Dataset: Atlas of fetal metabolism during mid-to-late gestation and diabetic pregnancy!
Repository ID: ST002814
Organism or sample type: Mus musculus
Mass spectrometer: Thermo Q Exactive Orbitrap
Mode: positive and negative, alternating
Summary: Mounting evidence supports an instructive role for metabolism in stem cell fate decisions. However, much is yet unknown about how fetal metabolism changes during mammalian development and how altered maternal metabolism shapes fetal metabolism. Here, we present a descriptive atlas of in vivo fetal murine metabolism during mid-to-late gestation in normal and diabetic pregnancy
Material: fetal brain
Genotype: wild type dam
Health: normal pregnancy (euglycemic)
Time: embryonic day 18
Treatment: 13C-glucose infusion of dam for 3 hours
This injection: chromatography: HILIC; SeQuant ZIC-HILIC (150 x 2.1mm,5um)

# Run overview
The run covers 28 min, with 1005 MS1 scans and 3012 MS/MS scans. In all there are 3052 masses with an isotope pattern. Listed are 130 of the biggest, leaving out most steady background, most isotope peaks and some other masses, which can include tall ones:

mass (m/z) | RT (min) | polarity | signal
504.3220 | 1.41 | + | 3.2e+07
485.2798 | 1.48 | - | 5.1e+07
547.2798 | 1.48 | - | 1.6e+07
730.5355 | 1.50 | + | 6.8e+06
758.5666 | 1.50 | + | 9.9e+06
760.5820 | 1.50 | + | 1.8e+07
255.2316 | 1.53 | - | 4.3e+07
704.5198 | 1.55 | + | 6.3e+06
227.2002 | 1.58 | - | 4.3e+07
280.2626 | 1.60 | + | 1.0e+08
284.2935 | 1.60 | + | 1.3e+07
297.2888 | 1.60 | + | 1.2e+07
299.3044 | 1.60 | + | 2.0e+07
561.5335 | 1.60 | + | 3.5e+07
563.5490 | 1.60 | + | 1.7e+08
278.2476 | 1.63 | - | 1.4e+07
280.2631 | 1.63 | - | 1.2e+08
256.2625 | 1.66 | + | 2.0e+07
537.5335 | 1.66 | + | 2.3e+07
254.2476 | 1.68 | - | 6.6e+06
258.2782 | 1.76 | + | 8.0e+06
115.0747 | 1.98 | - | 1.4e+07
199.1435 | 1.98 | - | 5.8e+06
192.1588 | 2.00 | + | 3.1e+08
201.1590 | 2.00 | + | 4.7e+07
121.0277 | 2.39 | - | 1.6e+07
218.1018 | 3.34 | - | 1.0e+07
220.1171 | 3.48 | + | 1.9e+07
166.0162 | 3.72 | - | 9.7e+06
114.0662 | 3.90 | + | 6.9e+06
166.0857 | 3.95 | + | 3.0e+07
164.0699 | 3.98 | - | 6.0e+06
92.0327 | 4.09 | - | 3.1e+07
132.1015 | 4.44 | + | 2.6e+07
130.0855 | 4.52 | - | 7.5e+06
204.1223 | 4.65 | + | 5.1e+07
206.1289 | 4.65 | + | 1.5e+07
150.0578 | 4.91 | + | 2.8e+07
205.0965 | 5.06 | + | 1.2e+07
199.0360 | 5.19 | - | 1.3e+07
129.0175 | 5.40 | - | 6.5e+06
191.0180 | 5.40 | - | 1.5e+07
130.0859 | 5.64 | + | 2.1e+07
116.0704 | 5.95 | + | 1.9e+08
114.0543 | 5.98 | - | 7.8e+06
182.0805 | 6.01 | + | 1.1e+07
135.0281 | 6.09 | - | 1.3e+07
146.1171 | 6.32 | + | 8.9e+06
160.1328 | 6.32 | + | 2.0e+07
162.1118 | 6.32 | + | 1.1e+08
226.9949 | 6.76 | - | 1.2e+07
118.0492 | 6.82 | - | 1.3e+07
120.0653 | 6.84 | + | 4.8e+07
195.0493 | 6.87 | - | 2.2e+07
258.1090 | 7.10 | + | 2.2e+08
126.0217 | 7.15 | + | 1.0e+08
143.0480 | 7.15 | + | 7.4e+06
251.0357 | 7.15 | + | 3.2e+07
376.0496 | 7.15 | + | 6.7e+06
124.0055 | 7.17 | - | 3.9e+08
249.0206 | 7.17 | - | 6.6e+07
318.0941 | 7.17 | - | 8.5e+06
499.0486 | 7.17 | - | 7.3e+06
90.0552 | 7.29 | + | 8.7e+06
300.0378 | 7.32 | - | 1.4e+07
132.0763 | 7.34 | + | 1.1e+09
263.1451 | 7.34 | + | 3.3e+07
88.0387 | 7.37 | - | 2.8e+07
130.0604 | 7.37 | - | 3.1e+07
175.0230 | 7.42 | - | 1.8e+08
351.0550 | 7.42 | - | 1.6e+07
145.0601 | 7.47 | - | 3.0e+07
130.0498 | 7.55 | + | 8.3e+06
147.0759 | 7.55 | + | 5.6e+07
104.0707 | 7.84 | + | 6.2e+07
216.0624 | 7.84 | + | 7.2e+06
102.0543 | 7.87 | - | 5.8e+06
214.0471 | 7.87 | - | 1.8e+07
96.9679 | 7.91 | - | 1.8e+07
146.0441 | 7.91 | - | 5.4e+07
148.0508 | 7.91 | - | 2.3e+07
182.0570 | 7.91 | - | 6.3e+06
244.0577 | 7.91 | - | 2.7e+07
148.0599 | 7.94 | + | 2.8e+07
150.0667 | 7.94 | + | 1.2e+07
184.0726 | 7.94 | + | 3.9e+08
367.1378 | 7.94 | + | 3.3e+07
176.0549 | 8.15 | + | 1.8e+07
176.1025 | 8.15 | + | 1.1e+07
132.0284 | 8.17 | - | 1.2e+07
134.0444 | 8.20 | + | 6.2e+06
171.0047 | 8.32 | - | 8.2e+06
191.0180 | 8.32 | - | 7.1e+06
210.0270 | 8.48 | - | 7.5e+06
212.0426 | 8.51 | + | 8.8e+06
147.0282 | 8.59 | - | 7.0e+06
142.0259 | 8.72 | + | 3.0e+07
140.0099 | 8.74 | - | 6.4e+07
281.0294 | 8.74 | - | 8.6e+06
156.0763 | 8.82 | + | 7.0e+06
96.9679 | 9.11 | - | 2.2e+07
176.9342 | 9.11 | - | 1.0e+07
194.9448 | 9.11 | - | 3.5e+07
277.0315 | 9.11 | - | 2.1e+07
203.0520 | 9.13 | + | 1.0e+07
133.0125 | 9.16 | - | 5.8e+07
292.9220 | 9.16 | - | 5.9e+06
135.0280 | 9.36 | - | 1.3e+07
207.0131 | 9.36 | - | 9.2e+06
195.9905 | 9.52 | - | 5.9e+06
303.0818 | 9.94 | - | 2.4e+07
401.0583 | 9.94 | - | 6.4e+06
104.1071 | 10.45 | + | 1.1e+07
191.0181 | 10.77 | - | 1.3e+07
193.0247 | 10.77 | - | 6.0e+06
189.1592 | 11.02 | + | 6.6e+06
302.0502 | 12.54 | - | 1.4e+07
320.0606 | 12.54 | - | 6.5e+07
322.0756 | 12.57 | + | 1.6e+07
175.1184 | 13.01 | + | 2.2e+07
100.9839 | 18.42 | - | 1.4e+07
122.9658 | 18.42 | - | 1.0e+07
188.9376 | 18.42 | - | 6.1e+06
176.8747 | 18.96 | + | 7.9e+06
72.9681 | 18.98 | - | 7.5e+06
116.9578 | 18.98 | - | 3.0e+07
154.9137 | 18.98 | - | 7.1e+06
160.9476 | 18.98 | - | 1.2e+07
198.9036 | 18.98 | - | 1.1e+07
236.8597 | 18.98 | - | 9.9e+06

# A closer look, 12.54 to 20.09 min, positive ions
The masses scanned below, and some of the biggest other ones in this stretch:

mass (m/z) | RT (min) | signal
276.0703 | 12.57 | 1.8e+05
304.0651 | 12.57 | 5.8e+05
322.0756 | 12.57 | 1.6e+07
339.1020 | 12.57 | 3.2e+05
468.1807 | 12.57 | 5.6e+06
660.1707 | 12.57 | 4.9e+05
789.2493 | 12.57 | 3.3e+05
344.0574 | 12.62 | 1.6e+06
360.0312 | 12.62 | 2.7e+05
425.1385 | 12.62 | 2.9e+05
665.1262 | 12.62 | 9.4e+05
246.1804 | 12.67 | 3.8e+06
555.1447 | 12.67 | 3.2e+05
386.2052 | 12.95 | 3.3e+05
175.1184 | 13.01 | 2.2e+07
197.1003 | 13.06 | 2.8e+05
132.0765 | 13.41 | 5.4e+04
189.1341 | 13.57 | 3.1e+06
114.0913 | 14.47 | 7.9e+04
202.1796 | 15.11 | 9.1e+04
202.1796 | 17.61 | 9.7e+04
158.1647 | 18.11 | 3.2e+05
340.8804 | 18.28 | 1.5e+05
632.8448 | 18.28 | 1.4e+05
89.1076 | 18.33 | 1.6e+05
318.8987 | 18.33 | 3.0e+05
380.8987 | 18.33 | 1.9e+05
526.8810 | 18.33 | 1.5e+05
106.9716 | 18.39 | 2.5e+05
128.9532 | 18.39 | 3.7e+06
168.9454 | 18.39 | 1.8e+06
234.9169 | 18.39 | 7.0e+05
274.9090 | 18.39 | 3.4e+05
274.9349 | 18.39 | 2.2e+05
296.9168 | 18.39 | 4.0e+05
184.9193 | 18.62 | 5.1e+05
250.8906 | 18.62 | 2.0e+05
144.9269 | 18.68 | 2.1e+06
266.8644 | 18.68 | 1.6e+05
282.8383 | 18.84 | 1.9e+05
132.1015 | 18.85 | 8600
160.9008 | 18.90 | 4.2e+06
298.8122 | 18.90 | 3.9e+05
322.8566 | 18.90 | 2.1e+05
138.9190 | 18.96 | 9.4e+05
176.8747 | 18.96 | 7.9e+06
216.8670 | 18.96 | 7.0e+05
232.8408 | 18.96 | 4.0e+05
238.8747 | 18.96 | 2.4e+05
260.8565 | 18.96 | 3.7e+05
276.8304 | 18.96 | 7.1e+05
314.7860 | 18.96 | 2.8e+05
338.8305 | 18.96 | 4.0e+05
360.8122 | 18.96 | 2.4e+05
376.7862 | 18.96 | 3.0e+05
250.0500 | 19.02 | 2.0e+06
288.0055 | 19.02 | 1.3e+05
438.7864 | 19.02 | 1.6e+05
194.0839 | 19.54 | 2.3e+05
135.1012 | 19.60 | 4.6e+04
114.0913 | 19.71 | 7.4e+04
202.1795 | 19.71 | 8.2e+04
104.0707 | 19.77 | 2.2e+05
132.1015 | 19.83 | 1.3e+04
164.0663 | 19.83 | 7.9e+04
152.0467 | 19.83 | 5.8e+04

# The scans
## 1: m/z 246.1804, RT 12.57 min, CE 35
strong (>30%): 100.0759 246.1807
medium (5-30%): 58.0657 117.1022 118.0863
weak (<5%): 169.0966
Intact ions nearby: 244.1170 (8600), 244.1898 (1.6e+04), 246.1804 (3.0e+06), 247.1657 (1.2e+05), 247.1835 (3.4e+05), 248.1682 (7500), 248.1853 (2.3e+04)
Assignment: C11H24N3O3+; most likely C11H24N3O3 as [M]+. No structure assigned. Class: Carboxylic acids and derivatives.
Chance of each structure for C11H24N3O3 [M]+:
  C[N+](C)(C)CC(=O)NCCCCC(N)C(=O)O, p=22%
  C[N+](C)(C)CC(=O)NC(CCCCN)C(=O)O (in silico), p=12%
  other, p=66%
Annotated peaks:
  246.1807 C11H24N3O3+ precursor
  169.0966 C8H13N2O2+
  118.0863 C5H12NO2+ (C6H12N2O lost)
  117.1022 C5H13N2O+ (C6H11NO2 lost)
  100.0759 C5H10NO+ (C6H14N2O2 lost)
  58.0657 C3H8N+ (C8H16N2O3 lost)

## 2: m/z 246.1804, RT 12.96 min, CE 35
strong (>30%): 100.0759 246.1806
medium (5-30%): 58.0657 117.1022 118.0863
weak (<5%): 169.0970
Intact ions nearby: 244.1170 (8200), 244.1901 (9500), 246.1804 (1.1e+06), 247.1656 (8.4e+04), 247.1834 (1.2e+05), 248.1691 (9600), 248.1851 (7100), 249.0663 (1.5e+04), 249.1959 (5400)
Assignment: C11H24N3O3+; most likely C11H24N3O3 as [M]+. No structure assigned. Class: Carboxylic acids and derivatives.
Chance of each structure for C11H24N3O3 [M]+:
  C[N+](C)(C)CC(=O)NCCCCC(N)C(=O)O, p=22%
  C[N+](C)(C)CC(=O)NC(CCCCN)C(=O)O (in silico), p=12%
  other, p=66%
Annotated peaks:
  246.1806 C11H24N3O3+ precursor
  169.0970 C8H13N2O2+
  118.0863 C5H12NO2+ (C6H12N2O lost)
  117.1022 C5H13N2O+ (C6H11NO2 lost)
  100.0759 C5H10NO+ (C6H14N2O2 lost)
  58.0657 C3H8N+ (C8H16N2O3 lost)

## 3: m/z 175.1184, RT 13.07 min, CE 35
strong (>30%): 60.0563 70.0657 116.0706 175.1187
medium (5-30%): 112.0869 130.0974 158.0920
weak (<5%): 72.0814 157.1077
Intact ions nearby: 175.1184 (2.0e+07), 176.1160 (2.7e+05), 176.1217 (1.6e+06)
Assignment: C6H14N4O2, seen as [M+H]+. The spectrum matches Arginine, N=C(N)NCCCC(N)C(=O)O (MSI level 2). Compound class: Organic acids and derivatives > Carboxylic acids and derivatives.
Annotated peaks:
  175.1187 C6H15N4O2+ precursor
  158.0920 C6H12N3O2+ (NH3 lost)
  157.1077 C6H13N4O+ (H2O lost)
  130.0974 C5H12N3O+ (CH3NO lost)
  116.0706 C5H10NO2+ (*CCCC(N)C(=O)O)
  112.0869 C5H10N3+ (CH5NO2 lost)
  72.0814 C4H10N+ (C2H5N3O2 lost)
  70.0657 C4H8N+ (C2H7N3O2 lost)

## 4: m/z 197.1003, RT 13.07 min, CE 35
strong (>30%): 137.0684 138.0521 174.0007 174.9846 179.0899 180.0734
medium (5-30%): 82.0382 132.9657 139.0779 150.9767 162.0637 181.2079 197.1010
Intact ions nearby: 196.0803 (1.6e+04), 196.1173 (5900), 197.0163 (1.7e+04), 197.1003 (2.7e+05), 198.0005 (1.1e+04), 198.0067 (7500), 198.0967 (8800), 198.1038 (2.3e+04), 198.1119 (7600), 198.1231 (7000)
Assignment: Comes out with scan 3, and together they fit one molecule, C6H14N4O2, as [M+H]+ there and [M+Na]+ here. C6H14N4O2, [M+Na]+: Arginine or an isomer (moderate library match). N=C(N)NCCCC(N)C(=O)O. Class: Organic acids and derivatives > Carboxylic acids and derivatives.
Annotated peaks:
  197.1010 C6H14N4NaO2+ precursor
  180.0734 C6H11N3NaO2+ (NH3 lost)
  179.0899 C6H12N4NaO+ (H2O lost)
  138.0521 C5H9NNaO2+ (CH5N3 lost)
  137.0684 C5H10N2NaO+ (CH4N2O lost)

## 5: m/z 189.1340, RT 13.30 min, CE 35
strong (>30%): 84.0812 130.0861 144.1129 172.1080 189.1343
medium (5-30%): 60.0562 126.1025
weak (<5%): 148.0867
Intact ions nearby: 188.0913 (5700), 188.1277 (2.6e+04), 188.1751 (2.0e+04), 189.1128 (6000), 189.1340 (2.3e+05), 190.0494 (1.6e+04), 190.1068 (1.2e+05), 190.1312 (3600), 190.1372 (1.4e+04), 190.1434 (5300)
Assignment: [M+H]+, C7H16N4O2, NC(N)=NCCCCC(N)C(=O)O, Homoarginine [level 2]. (Organic acids and derivatives / Carboxylic acids and derivatives).
Annotated peaks:
  189.1343 C7H17N4O2+ precursor
  172.1080 C7H14N3O2+ (NH3 lost)
  144.1129 C6H14N3O+ (CH3NO lost)
  130.0861 C6H12NO2+ (*CCCCC(N)C(=O)O)
  126.1025 C6H12N3+ (CH5NO2 lost)
  84.0812 C5H10N+ (C2H7N3O2 lost)

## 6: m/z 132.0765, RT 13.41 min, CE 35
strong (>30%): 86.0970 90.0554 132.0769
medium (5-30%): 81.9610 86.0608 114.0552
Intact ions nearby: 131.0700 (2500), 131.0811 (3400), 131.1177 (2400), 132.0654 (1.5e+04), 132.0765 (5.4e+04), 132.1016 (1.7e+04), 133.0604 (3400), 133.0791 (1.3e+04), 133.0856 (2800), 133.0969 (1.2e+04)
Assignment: Small ions: 90.0554 C3H8NO2+, 86.0608 C4H8NO+.

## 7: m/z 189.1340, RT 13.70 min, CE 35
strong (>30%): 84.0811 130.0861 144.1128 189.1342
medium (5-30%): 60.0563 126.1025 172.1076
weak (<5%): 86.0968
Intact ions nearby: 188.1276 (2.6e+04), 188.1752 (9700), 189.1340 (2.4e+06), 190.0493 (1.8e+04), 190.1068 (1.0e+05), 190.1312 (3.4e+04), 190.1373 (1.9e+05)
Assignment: C7H16N4O2, seen as [M+H]+. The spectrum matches Homoarginine, NC(N)=NCCCCC(N)C(=O)O (MSI level 2). Belongs to Organic acids and derivatives / Carboxylic acids and derivatives.
Annotated peaks:
  189.1342 C7H17N4O2+ precursor
  172.1076 C7H14N3O2+ (NH3 lost)
  144.1128 C6H14N3O+ (CH3NO lost)
  130.0861 C6H12NO2+ (*CCCCC(N)C(=O)O)
  126.1025 C6H12N3+ (CH5NO2 lost)
  86.0968 C5H12N+ (C2H5N3O2 lost)
  84.0811 C5H10N+ (C2H7N3O2 lost)

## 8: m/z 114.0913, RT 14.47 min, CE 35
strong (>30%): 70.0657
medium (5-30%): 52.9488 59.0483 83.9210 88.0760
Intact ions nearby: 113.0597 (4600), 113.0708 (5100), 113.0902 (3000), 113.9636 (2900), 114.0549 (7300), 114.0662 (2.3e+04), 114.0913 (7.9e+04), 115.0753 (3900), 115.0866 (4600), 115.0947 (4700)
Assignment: Composition C6H12NO+; not identified further.
Chance of each structure for C6H11NO [M+H]+:
  2,4,5-trimethyl-2,5-dihydro-1,3-oxazole, CC1=NC(C)OC1C, p=31%
  other, p=69%
Annotated peaks:
  88.0760 C4H10NO+ (C2H2 lost)
  70.0657 C4H8N+ (C2H4O lost)
  59.0483 C3H7O+ (C3H5N lost)

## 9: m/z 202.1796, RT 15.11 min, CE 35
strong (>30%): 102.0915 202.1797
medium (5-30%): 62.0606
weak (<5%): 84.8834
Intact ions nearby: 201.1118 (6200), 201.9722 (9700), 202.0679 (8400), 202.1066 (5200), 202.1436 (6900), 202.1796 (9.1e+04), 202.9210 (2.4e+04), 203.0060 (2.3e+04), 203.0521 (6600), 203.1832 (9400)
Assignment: Composition C11H24NO2+; not identified further.
Chance of each structure for C11H23NO2 [M+H]+:
  4-Hydroxy-1-(2-hydroxyethyl)-2,2,6,6-tetramethylpiperidine, CC1(C)CC(O)CC(C)(C)N1CCO, p=23%
  other, p=77%
Annotated peaks:
  202.1797 C11H24NO2+ precursor
  102.0915 C5H12NO+ (C6H12O lost)
  62.0606 C2H8NO+ (C9H16O lost)

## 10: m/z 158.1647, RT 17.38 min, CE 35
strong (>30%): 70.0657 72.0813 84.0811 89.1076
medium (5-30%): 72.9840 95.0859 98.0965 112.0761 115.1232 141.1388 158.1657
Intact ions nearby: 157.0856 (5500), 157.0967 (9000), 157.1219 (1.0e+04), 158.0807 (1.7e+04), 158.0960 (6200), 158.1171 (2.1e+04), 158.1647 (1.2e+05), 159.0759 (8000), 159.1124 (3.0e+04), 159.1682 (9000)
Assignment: C8H20N3+; most likely C8H19N3 as [M+H]+. No structure assigned. Class: Organonitrogen compounds.
Chance of each structure for C8H19N3 [M+H]+:
  NCC=CCNCCCCN (in silico), p=15%
  CNCCCNCC=CCN (in silico), p=3%
  other, p=82%
Annotated peaks:
  158.1657 C8H20N3+ precursor
  141.1388 C8H17N2+ (NH3 lost)
  115.1232 C6H15N2+ (C2H5N lost)
  98.0965 C6H12N+ (C2H8N2 lost)
  89.1076 C4H13N2+ (C4H7N lost)
  84.0811 C5H10N+ (C3H10N2 lost)
  72.0813 C4H10N+ (C4H10N2 lost)
  70.0657 C4H8N+ (C4H12N2 lost)

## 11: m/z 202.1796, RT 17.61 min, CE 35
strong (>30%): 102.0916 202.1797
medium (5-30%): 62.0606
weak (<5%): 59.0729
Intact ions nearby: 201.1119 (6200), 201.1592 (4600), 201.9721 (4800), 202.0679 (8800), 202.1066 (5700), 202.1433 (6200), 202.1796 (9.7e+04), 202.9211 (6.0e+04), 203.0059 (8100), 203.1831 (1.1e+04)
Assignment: Composition C11H24NO2+; not identified further.
Chance of each structure for C11H23NO2 [M+H]+:
  4-Hydroxy-1-(2-hydroxyethyl)-2,2,6,6-tetramethylpiperidine, CC1(C)CC(O)CC(C)(C)N1CCO, p=40%
  other, p=60%
Annotated peaks:
  202.1797 C11H24NO2+ precursor
  102.0916 C5H12NO+ (C6H12O lost)
  62.0606 C2H8NO+ (C9H16O lost)

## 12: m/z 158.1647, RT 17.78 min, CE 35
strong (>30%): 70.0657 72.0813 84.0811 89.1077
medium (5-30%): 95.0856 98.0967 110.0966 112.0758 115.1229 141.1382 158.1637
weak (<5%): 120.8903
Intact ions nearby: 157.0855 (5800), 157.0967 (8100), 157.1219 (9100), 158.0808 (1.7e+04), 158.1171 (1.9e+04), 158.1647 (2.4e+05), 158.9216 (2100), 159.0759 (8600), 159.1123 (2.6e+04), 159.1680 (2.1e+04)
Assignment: C8H20N3+; most likely C8H19N3 as [M+H]+. No structure assigned. Class: Organonitrogen compounds.
Chance of each structure for C8H19N3 [M+H]+:
  NCC=CCNCCCCN (in silico), p=15%
  CNCCCNCC=CCN (in silico), p=3%
  other, p=82%
Annotated peaks:
  158.1637 C8H20N3+ precursor
  141.1382 C8H17N2+ (NH3 lost)
  115.1229 C6H15N2+ (C2H5N lost)
  98.0967 C6H12N+ (C2H8N2 lost)
  89.1077 C4H13N2+ (C4H7N lost)
  84.0811 C5H10N+ (C3H10N2 lost)
  72.0813 C4H10N+ (C4H10N2 lost)
  70.0657 C4H8N+ (C4H12N2 lost)

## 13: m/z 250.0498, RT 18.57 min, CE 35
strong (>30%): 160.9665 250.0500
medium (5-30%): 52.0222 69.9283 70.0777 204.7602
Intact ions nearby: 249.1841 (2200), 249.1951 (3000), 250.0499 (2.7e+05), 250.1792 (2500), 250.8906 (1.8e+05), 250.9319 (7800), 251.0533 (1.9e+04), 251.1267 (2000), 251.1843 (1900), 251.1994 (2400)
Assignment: Composition C7H17KNO4S+; not identified further. This ion alone may not settle the call.
Annotated peaks:
  250.0500 C7H17KNO4S+ precursor
  160.9665 C3H6KO3S+ (C4H11NO lost)

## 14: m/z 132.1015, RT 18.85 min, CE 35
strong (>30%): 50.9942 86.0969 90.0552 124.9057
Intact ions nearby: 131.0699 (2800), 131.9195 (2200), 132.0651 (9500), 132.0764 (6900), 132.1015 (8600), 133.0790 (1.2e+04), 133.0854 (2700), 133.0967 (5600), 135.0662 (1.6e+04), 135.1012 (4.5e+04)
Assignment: C6H14NO2+; most likely C6H13NO2 as [M+H]+. No structure assigned. Class: Carboxylic acids and derivatives.
Chance of each structure for C6H13NO2 [M+H]+:
  2-[methyl(propan-2-yl)amino]acetic acid, CC(C)N(C)CC(=O)O, p=13%
  2-(propan-2-ylamino)propanoic acid, CC(C)NC(C)C(=O)O, p=8%
  N-hydroxy-N-propylpropanamide, CCCN(O)C(=O)CC, p=4%
  Leucine, CC(C)CC(N)C(=O)O, p=3%
  other, p=72%
Annotated peaks:
  90.0552 C3H8NO2+ (C3H6 lost)
  86.0969 C5H12N+ (CH2O2 lost)

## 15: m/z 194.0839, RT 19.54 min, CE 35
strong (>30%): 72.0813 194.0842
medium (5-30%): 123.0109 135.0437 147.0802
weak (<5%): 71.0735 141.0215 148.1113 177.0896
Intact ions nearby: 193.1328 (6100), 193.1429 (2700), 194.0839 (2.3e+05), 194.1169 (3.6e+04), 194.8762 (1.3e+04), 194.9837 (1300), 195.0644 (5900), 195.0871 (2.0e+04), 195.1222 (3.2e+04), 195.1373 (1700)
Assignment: Ion formula probably C7H16NO3S+.
Annotated peaks:
  194.0842 C7H16NO3S+ precursor
  123.0109 C3H7O3S+ (C4H9N lost)
  72.0813 C4H10N+ (C3H6O3S lost)

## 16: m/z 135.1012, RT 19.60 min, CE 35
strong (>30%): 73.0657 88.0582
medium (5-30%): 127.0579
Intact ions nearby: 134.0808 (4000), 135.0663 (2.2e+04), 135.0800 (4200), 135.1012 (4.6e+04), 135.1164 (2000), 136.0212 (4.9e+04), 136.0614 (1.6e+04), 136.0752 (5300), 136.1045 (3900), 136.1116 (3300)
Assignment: Ion formula probably C6H15O3+. Much of the strong signal is not assigned to this ion.

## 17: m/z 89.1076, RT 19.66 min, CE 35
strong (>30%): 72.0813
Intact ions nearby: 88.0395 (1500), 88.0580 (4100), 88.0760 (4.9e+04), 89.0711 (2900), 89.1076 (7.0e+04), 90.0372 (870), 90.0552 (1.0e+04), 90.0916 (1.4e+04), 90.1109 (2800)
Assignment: Likely Putrescine, NCCCCN (C4H12N2, [M+H]+). Class: Organonitrogen compounds. A better scan would help confirm this.
Chance of each structure for C4H12N2 [M+H]+:
  Putrescine, NCCCCN, p=85%
  other, p=15%
Annotated peaks:
  72.0813 C4H10N+ (NH3 lost)

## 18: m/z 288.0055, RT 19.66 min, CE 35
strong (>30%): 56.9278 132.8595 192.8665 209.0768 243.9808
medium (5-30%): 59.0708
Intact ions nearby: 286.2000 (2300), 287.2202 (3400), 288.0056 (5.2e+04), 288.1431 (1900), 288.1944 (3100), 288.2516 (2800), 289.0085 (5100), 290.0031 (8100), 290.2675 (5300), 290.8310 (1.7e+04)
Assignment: Reads as inorganic or metal-containing ion.

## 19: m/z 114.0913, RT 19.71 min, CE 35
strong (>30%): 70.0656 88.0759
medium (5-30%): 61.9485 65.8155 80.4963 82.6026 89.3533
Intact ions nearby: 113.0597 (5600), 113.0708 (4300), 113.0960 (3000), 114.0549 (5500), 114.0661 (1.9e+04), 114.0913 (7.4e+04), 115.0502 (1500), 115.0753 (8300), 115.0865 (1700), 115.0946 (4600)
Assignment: C6H12NO+; most likely C6H11NO as [M+H]+. No structure assigned.
Chance of each structure for C6H11NO [M+H]+:
  2,4,5-trimethyl-2,5-dihydro-1,3-oxazole, CC1=NC(C)OC1C, p=26%
  other, p=74%
Annotated peaks:
  88.0759 C4H10NO+ (C2H2 lost)
  70.0656 C4H8N+ (C2H4O lost)

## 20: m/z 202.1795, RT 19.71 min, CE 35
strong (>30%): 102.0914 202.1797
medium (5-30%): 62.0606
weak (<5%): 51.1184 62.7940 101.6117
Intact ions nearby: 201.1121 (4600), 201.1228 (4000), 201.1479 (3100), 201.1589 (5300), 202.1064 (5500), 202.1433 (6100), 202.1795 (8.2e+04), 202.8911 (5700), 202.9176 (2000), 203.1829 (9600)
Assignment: [M+H]+ of C11H23NO2; probably 4-Hydroxy-1-(2-hydroxyethyl)-2,2,6,6-tetramethylpiperidine, CC1(C)CC(O)CC(C)(C)N1CCO or a near isomer.
Chance of each structure for C11H23NO2 [M+H]+:
  4-Hydroxy-1-(2-hydroxyethyl)-2,2,6,6-tetramethylpiperidine, CC1(C)CC(O)CC(C)(C)N1CCO, p=35%
  other, p=65%
Annotated peaks:
  202.1797 C11H24NO2+ precursor
  102.0914 C5H12NO+ (C6H12O lost)
  62.0606 C2H8NO+ (C9H16O lost)

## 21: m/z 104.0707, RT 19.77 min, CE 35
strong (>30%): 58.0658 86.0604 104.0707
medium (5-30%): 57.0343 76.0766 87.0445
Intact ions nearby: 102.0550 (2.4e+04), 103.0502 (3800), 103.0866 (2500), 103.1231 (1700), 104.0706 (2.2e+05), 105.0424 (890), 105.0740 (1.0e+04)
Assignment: Tentatively 3-aminoisobutanoic acid, CC(CN)C(=O)O or a related isomer (C4H9NO2, [M+H]+).
Chance of each structure for C4H9NO2 [M+H]+:
  3-aminoisobutanoic acid, CC(CN)C(=O)O, p=28%
  other, p=72%
Annotated peaks:
  104.0707 C4H10NO2+ precursor
  87.0445 C4H7O2+ (NH3 lost)
  86.0604 C4H8NO+ (H2O lost)
  76.0766 C3H10NO+ (CO lost)
  58.0658 C3H8N+ (CH2O2 lost)
  57.0343 C3H5O+ (CH5NO lost)

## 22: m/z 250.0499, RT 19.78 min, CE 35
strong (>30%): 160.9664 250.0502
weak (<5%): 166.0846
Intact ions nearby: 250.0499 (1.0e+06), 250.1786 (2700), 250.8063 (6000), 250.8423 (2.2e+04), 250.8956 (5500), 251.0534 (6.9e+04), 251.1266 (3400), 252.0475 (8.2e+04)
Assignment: Reads as inorganic or metal-containing ion.

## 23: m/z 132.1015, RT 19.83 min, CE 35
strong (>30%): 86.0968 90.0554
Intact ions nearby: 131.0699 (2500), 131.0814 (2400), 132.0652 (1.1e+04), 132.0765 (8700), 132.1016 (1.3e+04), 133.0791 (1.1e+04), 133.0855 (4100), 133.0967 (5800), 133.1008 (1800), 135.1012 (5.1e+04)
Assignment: C6H14NO2+; most likely C6H13NO2 as [M+H]+. No structure assigned. Class: Carboxylic acids and derivatives. A better scan would help confirm this. The spectrum may be mixed.
Chance of each structure for C6H13NO2 [M+H]+:
  2-[methyl(propan-2-yl)amino]acetic acid, CC(C)N(C)CC(=O)O, p=11%
  2-(propan-2-ylamino)propanoic acid, CC(C)NC(C)C(=O)O, p=7%
  Isoleucine, CCC(C)C(N)C(=O)O, p=4%
  other, p=78%
Annotated peaks:
  90.0554 C3H8NO2+ (C3H6 lost)
  86.0968 C5H12N+ (CH2O2 lost)

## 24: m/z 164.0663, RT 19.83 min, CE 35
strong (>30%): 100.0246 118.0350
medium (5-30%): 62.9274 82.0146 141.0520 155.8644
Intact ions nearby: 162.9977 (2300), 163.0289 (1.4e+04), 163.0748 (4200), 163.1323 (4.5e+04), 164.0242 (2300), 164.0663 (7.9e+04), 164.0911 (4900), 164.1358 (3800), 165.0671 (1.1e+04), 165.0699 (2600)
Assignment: Reads as magnesium adduct ion (MgC6H10N3O+).

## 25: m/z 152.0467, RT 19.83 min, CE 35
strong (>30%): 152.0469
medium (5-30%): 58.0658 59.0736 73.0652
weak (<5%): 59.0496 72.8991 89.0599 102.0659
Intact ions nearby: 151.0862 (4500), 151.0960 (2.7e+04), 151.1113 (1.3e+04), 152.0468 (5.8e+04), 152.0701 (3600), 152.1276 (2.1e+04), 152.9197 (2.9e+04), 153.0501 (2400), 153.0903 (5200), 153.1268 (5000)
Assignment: Ion formula probably C5H11ClNO2+.
Chance of each structure for C5H11ClNO2 [M]+:
  C[N+](C)(C)CC(=O)OCl (in silico), p=17%
  other, p=83%
Annotated peaks:
  152.0469 C5H11ClNO2+ precursor
  89.0599 C4H9O2+ (CH2ClN lost)
  73.0652 C4H9O+ (CH2ClNO lost)
  59.0496 C3H7O+ (C2H4ClNO lost)
  58.0658 C3H8N+ (C2H3ClO2 lost)

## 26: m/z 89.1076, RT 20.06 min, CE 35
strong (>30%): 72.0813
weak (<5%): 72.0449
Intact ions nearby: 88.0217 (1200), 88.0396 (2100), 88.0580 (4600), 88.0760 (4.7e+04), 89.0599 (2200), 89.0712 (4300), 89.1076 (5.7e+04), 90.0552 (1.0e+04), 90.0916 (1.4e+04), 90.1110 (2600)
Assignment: Likely Putrescine, NCCCCN (C4H12N2, [M+H]+). Class: Organonitrogen compounds.
Chance of each structure for C4H12N2 [M+H]+:
  Putrescine, NCCCCN, p=90%
  other, p=10%
Annotated peaks:
  72.0813 C4H10N+ (NH3 lost)

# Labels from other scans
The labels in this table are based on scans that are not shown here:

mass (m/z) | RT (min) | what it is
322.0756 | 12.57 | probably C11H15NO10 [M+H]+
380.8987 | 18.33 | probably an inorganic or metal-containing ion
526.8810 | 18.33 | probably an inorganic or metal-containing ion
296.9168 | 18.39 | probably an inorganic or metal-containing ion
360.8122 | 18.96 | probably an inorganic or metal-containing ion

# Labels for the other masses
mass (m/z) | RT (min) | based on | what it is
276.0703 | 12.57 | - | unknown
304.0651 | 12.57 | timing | probably [M+H-H2O]+ of the molecule that gives 322.0756 (C11H15NO10)
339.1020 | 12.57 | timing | probably [M+NH4]+ of the molecule that gives 322.0756 (C11H15NO10)
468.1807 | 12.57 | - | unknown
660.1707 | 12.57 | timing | probably [2M+NH4]+ of the molecule that gives 322.0756 (C11H15NO10)
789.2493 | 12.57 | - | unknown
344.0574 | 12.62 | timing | probably [M+Na]+ of the molecule that gives 322.0756 (C11H15NO10)
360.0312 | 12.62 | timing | probably [M+K]+ of the molecule that gives 322.0756 (C11H15NO10)
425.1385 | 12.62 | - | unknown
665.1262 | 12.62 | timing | probably [2M+Na]+ of the molecule that gives 322.0756 (C11H15NO10)
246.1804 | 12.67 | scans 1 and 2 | probably C11H24N3O3 [M]+
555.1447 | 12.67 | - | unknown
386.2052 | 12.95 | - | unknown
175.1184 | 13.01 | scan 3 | putatively Arginine, C6H14N4O2 [M+H]+
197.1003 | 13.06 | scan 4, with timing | probably [M+Na]+ of the molecule that gives 175.1184 (putatively Arginine)
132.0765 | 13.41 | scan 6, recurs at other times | unknown (perhaps background, or a peak's tail)
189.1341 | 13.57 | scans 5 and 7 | putatively Homoarginine, C7H16N4O2 [M+H]+
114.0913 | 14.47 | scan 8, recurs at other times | C6H12NO+ (perhaps background, or a peak's tail)
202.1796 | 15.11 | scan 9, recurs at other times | C11H24NO2+ (perhaps background, or a peak's tail)
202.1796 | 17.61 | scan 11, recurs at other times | C11H24NO2+ (perhaps background, or a peak's tail)
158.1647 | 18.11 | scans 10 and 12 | probably C8H19N3 [M+H]+
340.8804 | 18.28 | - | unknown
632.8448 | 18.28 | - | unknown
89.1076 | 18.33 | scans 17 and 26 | likely Putrescine, C4H12N2 [M+H]+
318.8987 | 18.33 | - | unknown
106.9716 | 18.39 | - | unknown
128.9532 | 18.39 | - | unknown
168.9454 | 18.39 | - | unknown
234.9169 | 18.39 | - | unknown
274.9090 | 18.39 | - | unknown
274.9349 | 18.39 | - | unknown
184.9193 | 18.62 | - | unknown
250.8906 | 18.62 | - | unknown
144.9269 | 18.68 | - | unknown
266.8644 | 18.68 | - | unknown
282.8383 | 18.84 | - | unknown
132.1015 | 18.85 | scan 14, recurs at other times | probably C6H13NO2 [M+H]+ (perhaps background, or a peak's tail)
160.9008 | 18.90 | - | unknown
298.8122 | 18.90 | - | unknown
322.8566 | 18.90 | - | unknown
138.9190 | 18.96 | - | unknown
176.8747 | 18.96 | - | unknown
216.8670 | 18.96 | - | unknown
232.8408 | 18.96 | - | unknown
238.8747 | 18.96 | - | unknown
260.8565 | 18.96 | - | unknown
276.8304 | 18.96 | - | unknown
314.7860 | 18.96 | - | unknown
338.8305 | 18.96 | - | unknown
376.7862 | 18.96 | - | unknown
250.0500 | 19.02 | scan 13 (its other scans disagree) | probably C7H17KNO4S+
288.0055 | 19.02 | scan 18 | probably an inorganic or metal-containing ion
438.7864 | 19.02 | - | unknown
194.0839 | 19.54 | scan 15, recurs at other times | tentatively C7H16NO3S+ (perhaps background, or a peak's tail)
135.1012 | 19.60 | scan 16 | tentatively C6H15O3+ (the spectrum may be mixed)
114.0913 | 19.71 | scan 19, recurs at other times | probably C6H11NO [M+H]+ (perhaps background, or a peak's tail)
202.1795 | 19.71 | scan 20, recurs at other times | likely 4-Hydroxy-1-(2-hydroxyethyl)-2,2,6,6-tetramethylpiperidine or an isomer, C11H23NO2 [M+H]+, usually a lab contaminant (perhaps background, or a peak's tail)
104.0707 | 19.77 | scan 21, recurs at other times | tentatively 3-aminoisobutanoic acid or an isomer, C4H9NO2 [M+H]+ (perhaps background, or a peak's tail)
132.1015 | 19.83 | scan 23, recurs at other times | probably C6H13NO2 [M+H]+ (the spectrum may be mixed) (perhaps background, or a peak's tail)
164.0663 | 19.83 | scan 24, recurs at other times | probably a magnesium adduct ion (perhaps background, or a peak's tail)
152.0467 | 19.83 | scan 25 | tentatively C5H11ClNO2+

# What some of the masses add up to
- At 12.57 min, 7 masses probably come from one molecule, C11H15NO10: 322.0756 [M+H]+, 344.0574 [M+Na]+, 339.1020 [M+NH4]+, 360.0312 [M+K]+, 304.0651 [M+H-H2O]+, 665.1262 [2M+Na]+ and 660.1707 [2M+NH4]+.
- At 13.01 min, 2 masses probably come from one molecule, putatively Arginine (C6H14N4O2): 175.1184 [M+H]+ and 197.1003 [M+Na]+.